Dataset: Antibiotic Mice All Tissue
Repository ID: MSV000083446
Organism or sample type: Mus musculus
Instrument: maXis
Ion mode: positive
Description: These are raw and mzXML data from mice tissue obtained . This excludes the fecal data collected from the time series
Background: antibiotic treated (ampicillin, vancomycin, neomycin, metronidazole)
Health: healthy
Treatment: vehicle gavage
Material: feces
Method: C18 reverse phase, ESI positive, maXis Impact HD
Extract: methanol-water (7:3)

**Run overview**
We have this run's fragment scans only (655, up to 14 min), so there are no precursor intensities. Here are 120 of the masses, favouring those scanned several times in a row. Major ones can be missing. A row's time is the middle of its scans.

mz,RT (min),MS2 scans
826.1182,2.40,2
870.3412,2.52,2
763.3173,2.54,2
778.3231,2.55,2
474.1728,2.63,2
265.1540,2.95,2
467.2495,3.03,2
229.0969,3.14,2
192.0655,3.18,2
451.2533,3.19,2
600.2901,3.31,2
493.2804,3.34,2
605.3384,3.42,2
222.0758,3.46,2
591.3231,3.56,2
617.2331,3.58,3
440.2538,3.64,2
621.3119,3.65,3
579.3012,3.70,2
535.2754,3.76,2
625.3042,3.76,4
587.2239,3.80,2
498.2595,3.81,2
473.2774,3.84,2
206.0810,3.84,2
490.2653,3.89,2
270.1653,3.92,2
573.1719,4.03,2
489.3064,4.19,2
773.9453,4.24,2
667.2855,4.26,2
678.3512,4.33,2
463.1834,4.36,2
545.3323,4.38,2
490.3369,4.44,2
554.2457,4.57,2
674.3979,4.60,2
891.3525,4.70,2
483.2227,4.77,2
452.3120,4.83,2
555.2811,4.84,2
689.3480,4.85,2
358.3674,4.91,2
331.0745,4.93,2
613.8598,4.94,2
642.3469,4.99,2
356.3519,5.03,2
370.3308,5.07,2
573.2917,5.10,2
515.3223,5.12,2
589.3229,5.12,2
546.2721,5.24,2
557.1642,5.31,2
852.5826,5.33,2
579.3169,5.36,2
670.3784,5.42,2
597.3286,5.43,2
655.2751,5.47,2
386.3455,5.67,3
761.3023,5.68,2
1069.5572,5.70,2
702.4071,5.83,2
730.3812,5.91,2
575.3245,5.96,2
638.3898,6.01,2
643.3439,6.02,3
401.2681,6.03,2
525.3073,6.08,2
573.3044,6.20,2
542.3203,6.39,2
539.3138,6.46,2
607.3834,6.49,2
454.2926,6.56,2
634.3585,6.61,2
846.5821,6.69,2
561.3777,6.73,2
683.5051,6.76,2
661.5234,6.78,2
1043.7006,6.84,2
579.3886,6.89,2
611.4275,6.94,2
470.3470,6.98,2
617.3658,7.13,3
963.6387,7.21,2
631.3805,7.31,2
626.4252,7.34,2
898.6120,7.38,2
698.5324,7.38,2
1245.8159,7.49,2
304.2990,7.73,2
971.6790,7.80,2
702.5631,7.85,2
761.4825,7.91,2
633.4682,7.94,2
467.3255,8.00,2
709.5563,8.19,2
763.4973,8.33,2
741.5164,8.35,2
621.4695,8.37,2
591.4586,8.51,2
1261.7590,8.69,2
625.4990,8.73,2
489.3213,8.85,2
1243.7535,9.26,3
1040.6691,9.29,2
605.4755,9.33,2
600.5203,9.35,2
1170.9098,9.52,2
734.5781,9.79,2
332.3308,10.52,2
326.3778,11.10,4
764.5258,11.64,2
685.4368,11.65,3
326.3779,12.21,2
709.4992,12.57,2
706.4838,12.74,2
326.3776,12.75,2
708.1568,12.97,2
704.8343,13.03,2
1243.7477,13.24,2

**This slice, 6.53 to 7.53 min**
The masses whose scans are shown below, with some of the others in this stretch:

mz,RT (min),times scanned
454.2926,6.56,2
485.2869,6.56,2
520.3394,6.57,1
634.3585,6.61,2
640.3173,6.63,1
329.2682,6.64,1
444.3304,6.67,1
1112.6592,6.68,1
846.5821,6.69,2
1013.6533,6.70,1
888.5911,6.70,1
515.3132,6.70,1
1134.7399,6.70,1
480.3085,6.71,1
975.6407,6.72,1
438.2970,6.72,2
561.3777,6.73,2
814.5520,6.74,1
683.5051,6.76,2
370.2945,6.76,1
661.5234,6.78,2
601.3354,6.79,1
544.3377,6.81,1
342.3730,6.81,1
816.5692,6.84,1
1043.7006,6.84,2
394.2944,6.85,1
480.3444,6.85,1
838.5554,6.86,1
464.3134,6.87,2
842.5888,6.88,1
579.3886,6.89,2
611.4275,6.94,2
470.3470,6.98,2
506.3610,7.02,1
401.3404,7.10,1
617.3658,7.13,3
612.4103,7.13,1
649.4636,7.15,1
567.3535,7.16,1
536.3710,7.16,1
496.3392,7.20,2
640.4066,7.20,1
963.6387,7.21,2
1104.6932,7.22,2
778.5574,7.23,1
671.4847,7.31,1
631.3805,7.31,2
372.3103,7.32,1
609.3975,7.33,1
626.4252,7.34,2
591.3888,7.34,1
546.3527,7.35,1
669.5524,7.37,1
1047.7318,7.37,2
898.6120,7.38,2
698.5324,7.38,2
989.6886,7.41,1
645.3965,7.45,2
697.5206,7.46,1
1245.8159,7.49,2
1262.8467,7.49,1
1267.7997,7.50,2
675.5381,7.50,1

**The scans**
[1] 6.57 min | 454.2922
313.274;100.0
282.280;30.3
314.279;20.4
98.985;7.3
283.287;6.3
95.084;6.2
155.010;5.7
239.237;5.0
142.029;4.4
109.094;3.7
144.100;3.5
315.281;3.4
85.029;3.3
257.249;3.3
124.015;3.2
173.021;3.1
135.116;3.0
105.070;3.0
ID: lysophosphatidylethanolamine; LPE 16:0; C21H44NO7P; [M+H]+.

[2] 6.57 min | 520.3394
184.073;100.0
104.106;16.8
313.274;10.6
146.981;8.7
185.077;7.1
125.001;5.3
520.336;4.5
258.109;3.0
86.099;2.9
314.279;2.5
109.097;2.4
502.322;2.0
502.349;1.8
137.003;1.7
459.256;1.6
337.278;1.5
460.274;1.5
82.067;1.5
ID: Assigned product ions: 184.073 C5H15NO4P+, 104.106 C5H14NO+. A weak lead: LPC 18:2, C26H50NO7P, [M+H]+.

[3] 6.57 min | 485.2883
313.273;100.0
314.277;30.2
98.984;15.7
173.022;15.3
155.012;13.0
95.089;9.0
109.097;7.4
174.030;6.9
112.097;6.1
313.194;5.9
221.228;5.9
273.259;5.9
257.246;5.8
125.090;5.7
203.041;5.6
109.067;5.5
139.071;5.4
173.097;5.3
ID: A weak lead: LPG 16:0, C22H45O9P, [M+H]+.

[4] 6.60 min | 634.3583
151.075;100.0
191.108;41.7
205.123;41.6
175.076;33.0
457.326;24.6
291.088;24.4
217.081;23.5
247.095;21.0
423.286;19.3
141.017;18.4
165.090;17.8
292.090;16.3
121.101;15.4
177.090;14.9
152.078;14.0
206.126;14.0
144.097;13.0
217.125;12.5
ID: Ion formula probably C34H52NO10+. This scan alone may not settle the call.

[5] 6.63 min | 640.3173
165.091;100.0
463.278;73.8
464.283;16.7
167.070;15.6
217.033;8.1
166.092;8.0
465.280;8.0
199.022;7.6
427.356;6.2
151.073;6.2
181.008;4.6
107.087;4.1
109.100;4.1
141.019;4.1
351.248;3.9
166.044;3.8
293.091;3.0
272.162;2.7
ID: Ion formula probably C37H43N4O6+. What was isolated is the M+1 isotope of that ion.

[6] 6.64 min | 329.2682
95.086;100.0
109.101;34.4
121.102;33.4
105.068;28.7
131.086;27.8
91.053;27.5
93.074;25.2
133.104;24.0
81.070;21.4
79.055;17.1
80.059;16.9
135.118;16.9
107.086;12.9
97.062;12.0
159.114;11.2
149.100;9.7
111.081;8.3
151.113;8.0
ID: Ion formula C19H37O4+; adduct and structure open.

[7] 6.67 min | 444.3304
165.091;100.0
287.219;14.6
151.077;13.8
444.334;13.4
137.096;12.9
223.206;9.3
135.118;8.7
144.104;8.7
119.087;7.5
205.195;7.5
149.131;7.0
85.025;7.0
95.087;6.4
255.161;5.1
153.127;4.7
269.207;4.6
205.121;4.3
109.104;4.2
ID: Ion formula probably C24H46NO6+. This scan alone may not settle the call.

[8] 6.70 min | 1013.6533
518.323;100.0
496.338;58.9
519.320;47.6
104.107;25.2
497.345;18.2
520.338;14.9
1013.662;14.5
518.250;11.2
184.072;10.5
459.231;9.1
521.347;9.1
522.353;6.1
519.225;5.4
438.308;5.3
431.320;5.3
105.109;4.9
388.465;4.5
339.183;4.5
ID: Ion formula C48H100N2NaO14P2+; adduct and structure open. Class: Glycerophospholipids.

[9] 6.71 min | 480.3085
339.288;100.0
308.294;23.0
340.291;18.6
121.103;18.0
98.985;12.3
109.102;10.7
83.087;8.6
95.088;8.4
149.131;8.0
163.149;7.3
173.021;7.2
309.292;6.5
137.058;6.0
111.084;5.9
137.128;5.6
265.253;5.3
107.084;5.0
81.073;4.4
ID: Fragments are those of a lysophosphatidylethanolamine. Mass fits LPE 18:1, C23H46NO7P, as [M+H]+. The chain is known only by its carbons and double bonds.

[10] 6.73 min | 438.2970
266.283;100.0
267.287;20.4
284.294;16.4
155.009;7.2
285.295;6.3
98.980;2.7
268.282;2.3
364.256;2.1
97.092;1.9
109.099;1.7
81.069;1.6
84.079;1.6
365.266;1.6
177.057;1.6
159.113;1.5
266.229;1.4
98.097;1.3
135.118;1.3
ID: Ion formula C21H45NO6P+; adduct and structure open. This scan alone may not settle the call.

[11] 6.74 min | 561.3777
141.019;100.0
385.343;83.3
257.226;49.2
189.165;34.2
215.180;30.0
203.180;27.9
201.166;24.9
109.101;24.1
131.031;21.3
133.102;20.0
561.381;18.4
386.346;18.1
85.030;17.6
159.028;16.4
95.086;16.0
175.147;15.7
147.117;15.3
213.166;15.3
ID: Ion formula probably C33H53O7+.

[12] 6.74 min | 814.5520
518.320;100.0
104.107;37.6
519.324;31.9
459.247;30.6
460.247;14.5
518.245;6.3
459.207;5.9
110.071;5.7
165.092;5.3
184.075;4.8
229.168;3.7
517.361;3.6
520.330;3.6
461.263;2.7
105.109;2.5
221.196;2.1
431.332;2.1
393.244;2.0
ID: Small ions: 110.071 C5H8N3+, 104.107 C5H14NO+. Possible markers: 104.107 (choline).

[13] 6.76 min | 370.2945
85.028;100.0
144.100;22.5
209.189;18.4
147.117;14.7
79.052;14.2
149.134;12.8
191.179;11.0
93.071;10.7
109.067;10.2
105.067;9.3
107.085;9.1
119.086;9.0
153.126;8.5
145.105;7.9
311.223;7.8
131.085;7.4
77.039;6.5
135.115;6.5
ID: [M+H]+ of CAR 14:1, C21H39NO4 (rule-based lipid annotation). Double-bond position and branching are not determined.

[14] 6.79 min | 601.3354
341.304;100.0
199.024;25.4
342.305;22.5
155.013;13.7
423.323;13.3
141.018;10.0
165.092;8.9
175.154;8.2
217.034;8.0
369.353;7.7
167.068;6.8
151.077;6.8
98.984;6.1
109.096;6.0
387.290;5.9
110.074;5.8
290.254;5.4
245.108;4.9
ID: Fragment formulas: 423.323 C22H48O5P+, 341.304 C21H41O3+, 199.024 C8H7O6+, 141.018 C6H5O4+. A weak lead: LPI 18:0, C27H53O12P, [M+H]+.

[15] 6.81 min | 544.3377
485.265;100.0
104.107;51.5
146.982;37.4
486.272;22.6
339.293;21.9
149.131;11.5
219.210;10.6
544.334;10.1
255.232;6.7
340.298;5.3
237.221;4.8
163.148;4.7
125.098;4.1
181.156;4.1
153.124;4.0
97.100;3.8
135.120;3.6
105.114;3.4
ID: Ion formula C26H52NNaO7P+; adduct and structure open. Class: Glycerophospholipids.

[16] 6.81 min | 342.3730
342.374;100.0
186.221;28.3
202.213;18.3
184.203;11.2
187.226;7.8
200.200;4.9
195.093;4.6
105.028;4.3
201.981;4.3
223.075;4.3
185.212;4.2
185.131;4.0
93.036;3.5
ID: Ion formula C22H48NO+; adduct and structure open. This scan alone may not settle the call.

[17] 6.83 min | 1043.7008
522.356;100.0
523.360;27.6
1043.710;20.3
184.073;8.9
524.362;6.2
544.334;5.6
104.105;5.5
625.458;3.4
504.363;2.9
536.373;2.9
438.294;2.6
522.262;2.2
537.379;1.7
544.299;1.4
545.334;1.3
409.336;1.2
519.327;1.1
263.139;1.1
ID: Ion formula C52H105N2O14P2+; adduct and structure open. Much of the strong signal is not assigned to this ion.

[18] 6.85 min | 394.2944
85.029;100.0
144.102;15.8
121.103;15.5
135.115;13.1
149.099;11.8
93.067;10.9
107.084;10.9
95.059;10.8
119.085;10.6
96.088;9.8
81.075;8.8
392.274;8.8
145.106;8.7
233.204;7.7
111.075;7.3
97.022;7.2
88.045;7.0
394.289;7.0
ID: Fragment formulas: 144.102 C7H14NO2+, 119.085 C9H11+, 85.029 C4H5O2+. Ion formula C23H40NO4+; adduct and structure open. Class: Fatty Acyls.

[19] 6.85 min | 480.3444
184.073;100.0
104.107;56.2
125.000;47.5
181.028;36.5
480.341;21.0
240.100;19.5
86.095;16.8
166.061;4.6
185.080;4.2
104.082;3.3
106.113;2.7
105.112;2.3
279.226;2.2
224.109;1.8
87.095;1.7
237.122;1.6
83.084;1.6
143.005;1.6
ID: Ion formula C24H51NO6P+; adduct and structure open. Class: Glycerophospholipids.

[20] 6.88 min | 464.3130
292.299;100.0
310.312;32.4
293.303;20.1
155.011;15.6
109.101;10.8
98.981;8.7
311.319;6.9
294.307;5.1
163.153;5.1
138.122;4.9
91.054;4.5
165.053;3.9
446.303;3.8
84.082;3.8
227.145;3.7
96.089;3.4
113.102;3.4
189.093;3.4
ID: A weak lead: LPE O-18:2, C23H46NO6P, [M+H]+. This scan alone may not settle the call.

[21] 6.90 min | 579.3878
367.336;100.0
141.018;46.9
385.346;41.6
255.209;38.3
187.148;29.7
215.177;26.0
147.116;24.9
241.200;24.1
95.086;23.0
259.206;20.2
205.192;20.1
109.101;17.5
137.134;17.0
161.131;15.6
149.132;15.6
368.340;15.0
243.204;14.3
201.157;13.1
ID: Fragments: 385.346 C27H45O+, 367.336 C27H43+, 141.018 C6H5O4+. Ion formula C33H55O8+; adduct and structure open. Class: Steroids and steroid derivatives.

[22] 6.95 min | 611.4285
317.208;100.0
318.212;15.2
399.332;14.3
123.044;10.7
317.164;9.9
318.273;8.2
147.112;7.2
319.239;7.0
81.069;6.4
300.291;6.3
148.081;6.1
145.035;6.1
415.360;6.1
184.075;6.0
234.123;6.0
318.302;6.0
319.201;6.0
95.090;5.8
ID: Small ions: 147.112 C6H15N2O2+, 123.044 C7H7O2+.

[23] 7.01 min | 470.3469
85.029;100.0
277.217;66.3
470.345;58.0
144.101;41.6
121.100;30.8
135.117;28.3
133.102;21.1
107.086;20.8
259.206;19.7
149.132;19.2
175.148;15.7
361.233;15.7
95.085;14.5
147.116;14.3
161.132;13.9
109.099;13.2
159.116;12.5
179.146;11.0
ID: acylcarnitine; CAR 19:2;O2; C26H47NO6; [M+H]+. Only the carbons, unsaturation and extra oxygens of the chain are known.

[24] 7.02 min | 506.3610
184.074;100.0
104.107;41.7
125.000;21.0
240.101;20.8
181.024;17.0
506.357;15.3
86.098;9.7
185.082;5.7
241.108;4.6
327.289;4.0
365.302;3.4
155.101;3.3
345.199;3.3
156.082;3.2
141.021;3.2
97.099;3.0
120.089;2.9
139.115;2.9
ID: [M+H]+ of LPC O-18:2, C26H52NO6P.

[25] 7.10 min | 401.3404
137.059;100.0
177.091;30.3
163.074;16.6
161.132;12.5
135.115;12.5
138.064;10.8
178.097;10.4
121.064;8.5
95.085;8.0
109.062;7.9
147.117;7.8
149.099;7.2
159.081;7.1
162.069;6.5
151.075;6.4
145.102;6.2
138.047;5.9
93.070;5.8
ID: Fragments: 177.091 C11H13O2+, 137.059 C8H9O2+. Ion C27H45O2+, likely [M+H]+ of C27H44O2; structure open. Class: Prenol lipids.
Ranked candidates for C27H44O2 [M+H]+: CC(=CCCC(C)CCCC1(C)CCc2cc(O)cc(C)c2O1)CCCC(C)C (0.23); CC(=CCCC1(C)CCc2cc(O)cc(C)c2O1)CCCC(C)CCCC(C)C (0.17); Cc1cc(O)cc2c1OC(C)(C=CCC(C)CCCC(C)CCCC(C)C)CC2 (0.12); CC(C)=CCCC(C)CCCC(C)CCCC1(C)CCc2cc(O)cc(C)c2O1 (0.06); none of these (0.42)

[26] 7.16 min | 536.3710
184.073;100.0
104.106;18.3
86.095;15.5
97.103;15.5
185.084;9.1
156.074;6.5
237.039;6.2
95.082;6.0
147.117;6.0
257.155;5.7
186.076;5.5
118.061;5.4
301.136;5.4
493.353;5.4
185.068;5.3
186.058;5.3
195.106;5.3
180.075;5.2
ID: Assigned product ions: 184.073 C5H15NO4P+, 86.095 C5H12N+. Level 3: LPC 19:1 | C27H54NO7P | [M+H]+.

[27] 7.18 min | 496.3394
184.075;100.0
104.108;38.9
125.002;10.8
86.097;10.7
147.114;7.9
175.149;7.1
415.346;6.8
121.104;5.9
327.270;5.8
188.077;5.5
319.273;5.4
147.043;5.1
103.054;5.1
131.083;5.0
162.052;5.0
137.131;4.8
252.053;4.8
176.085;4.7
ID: LPC 16:0, C24H50NO7P, [M+H]+; lysophosphatidylcholine by its class-specific fragments. Branching and the place of the chain on the backbone are not determined.

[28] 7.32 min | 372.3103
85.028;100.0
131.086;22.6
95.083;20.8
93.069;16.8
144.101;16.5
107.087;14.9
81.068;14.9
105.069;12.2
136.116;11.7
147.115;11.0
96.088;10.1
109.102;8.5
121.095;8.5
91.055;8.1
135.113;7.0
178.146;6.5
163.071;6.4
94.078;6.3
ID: Ion formula C21H42NO4+; adduct and structure open. Class: Fatty Acyls.

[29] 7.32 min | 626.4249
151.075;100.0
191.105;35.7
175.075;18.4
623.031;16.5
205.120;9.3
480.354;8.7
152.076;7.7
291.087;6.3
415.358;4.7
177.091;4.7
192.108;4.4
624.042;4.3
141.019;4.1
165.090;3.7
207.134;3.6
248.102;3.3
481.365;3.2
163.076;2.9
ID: Ion C34H60NO9+, likely [M+NH4]+ of C34H56O9; structure open. Class: Prenol lipids.

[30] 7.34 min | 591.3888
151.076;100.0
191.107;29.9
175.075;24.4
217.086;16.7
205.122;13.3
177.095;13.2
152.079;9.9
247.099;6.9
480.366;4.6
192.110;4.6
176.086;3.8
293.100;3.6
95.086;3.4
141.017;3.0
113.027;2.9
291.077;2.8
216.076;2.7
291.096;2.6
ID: Ion formula C34H55O8+; adduct and structure open. Class: Prenol lipids.

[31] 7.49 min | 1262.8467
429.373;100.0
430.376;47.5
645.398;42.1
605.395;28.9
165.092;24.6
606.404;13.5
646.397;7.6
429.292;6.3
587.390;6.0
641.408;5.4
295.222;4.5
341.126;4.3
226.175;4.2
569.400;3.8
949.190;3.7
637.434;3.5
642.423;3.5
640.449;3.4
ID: Ion formula probably C70H120NO18+. Another ion of the same compound would help confirm this.

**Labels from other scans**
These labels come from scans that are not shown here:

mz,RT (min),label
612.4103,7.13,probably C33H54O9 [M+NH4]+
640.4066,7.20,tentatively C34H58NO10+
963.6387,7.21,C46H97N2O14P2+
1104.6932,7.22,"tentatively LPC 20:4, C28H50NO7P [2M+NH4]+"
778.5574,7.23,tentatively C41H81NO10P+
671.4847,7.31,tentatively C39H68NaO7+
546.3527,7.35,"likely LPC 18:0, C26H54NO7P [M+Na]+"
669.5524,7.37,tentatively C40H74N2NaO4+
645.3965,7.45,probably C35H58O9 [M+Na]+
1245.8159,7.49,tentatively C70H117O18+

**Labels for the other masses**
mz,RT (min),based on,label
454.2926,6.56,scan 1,"LPE 16:0, C21H44NO7P [M+H]+"
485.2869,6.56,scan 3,"tentatively LPG 16:0, C22H45O9P [M+H]+"
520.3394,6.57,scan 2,"tentatively LPC 18:2, C26H50NO7P [M+H]+"
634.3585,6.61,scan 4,tentatively C34H52NO10+
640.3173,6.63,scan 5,perhaps an isotope peak of C37H43N4O6+
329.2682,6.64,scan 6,probably C19H37O4+
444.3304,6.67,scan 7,tentatively C24H46NO6+
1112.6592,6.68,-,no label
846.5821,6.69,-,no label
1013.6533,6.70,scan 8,C48H100N2NaO14P2+
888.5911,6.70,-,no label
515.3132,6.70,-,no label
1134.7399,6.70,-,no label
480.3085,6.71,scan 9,"LPE 18:1, C23H46NO7P [M+H]+"
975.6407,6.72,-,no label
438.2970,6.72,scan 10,probably C21H45NO6P+
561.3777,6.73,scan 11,tentatively C33H53O7+
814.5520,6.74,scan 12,no label
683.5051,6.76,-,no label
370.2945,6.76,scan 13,"CAR 14:1, C21H39NO4 [M+H]+"
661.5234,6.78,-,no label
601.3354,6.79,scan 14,"tentatively LPI 18:0, C27H53O12P [M+H]+"
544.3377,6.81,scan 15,C26H52NNaO7P+
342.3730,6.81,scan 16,probably C22H48NO+
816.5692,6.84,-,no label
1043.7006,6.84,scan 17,probably C52H105N2O14P2+ (the spectrum may be mixed)
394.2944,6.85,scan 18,C23H40NO4+
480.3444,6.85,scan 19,C24H51NO6P+
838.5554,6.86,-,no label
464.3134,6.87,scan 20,"tentatively LPE O-18:2, C23H46NO6P [M+H]+"
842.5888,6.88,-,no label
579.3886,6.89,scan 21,C33H55O8+
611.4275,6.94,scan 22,no label
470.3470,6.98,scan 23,"CAR 19:2;O2, C26H47NO6 [M+H]+"
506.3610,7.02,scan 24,"LPC O-18:2, C26H52NO6P [M+H]+"
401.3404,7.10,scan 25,probably C27H44O2 [M+H]+
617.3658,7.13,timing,probably [M+Na]+ of the molecule that gives 612.4103 (C33H54O9)
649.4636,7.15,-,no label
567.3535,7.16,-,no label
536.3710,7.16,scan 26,"LPC 19:1, C27H54NO7P [M+H]+"
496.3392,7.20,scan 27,"LPC 16:0, C24H50NO7P [M+H]+"
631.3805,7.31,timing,probably [M+Na]+ of the molecule that gives 626.4252 (C34H56O9)
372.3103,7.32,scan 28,C21H42NO4+
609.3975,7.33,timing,probably [M+H]+ of the molecule that gives 626.4252 (C34H56O9)
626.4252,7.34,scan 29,probably C34H56O9 [M+NH4]+
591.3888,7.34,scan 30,C34H55O8+
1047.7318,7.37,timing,probably [2M+H]+ of the molecule that gives 546.3527 (likely LPC 18:0)
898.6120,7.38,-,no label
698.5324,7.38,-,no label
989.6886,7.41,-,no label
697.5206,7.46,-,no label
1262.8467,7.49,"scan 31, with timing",probably [2M+NH4]+ of the molecule that gives 645.3965 (C35H58O9)
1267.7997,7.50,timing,probably [2M+Na]+ of the molecule that gives 645.3965 (C35H58O9)
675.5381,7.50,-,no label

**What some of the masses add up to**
- At 7.13 min, 2 masses probably come from one molecule, C33H54O9: 612.4103 [M+NH4]+ and 617.3658 [M+Na]+.
- At 7.34 min, 3 masses probably come from one molecule, C34H56O9: 626.4252 [M+NH4]+, 609.3975 [M+H]+ and 631.3805 [M+Na]+.
- At 7.35 min, 2 masses probably come from one molecule, likely LPC 18:0 (C26H54NO7P): 546.3527 [M+Na]+ and 1047.7318 [2M+H]+.
- At 7.45 min, 3 masses probably come from one molecule, C35H58O9: 645.3965 [M+Na]+, 1267.7997 [2M+Na]+ and 1262.8467 [2M+NH4]+.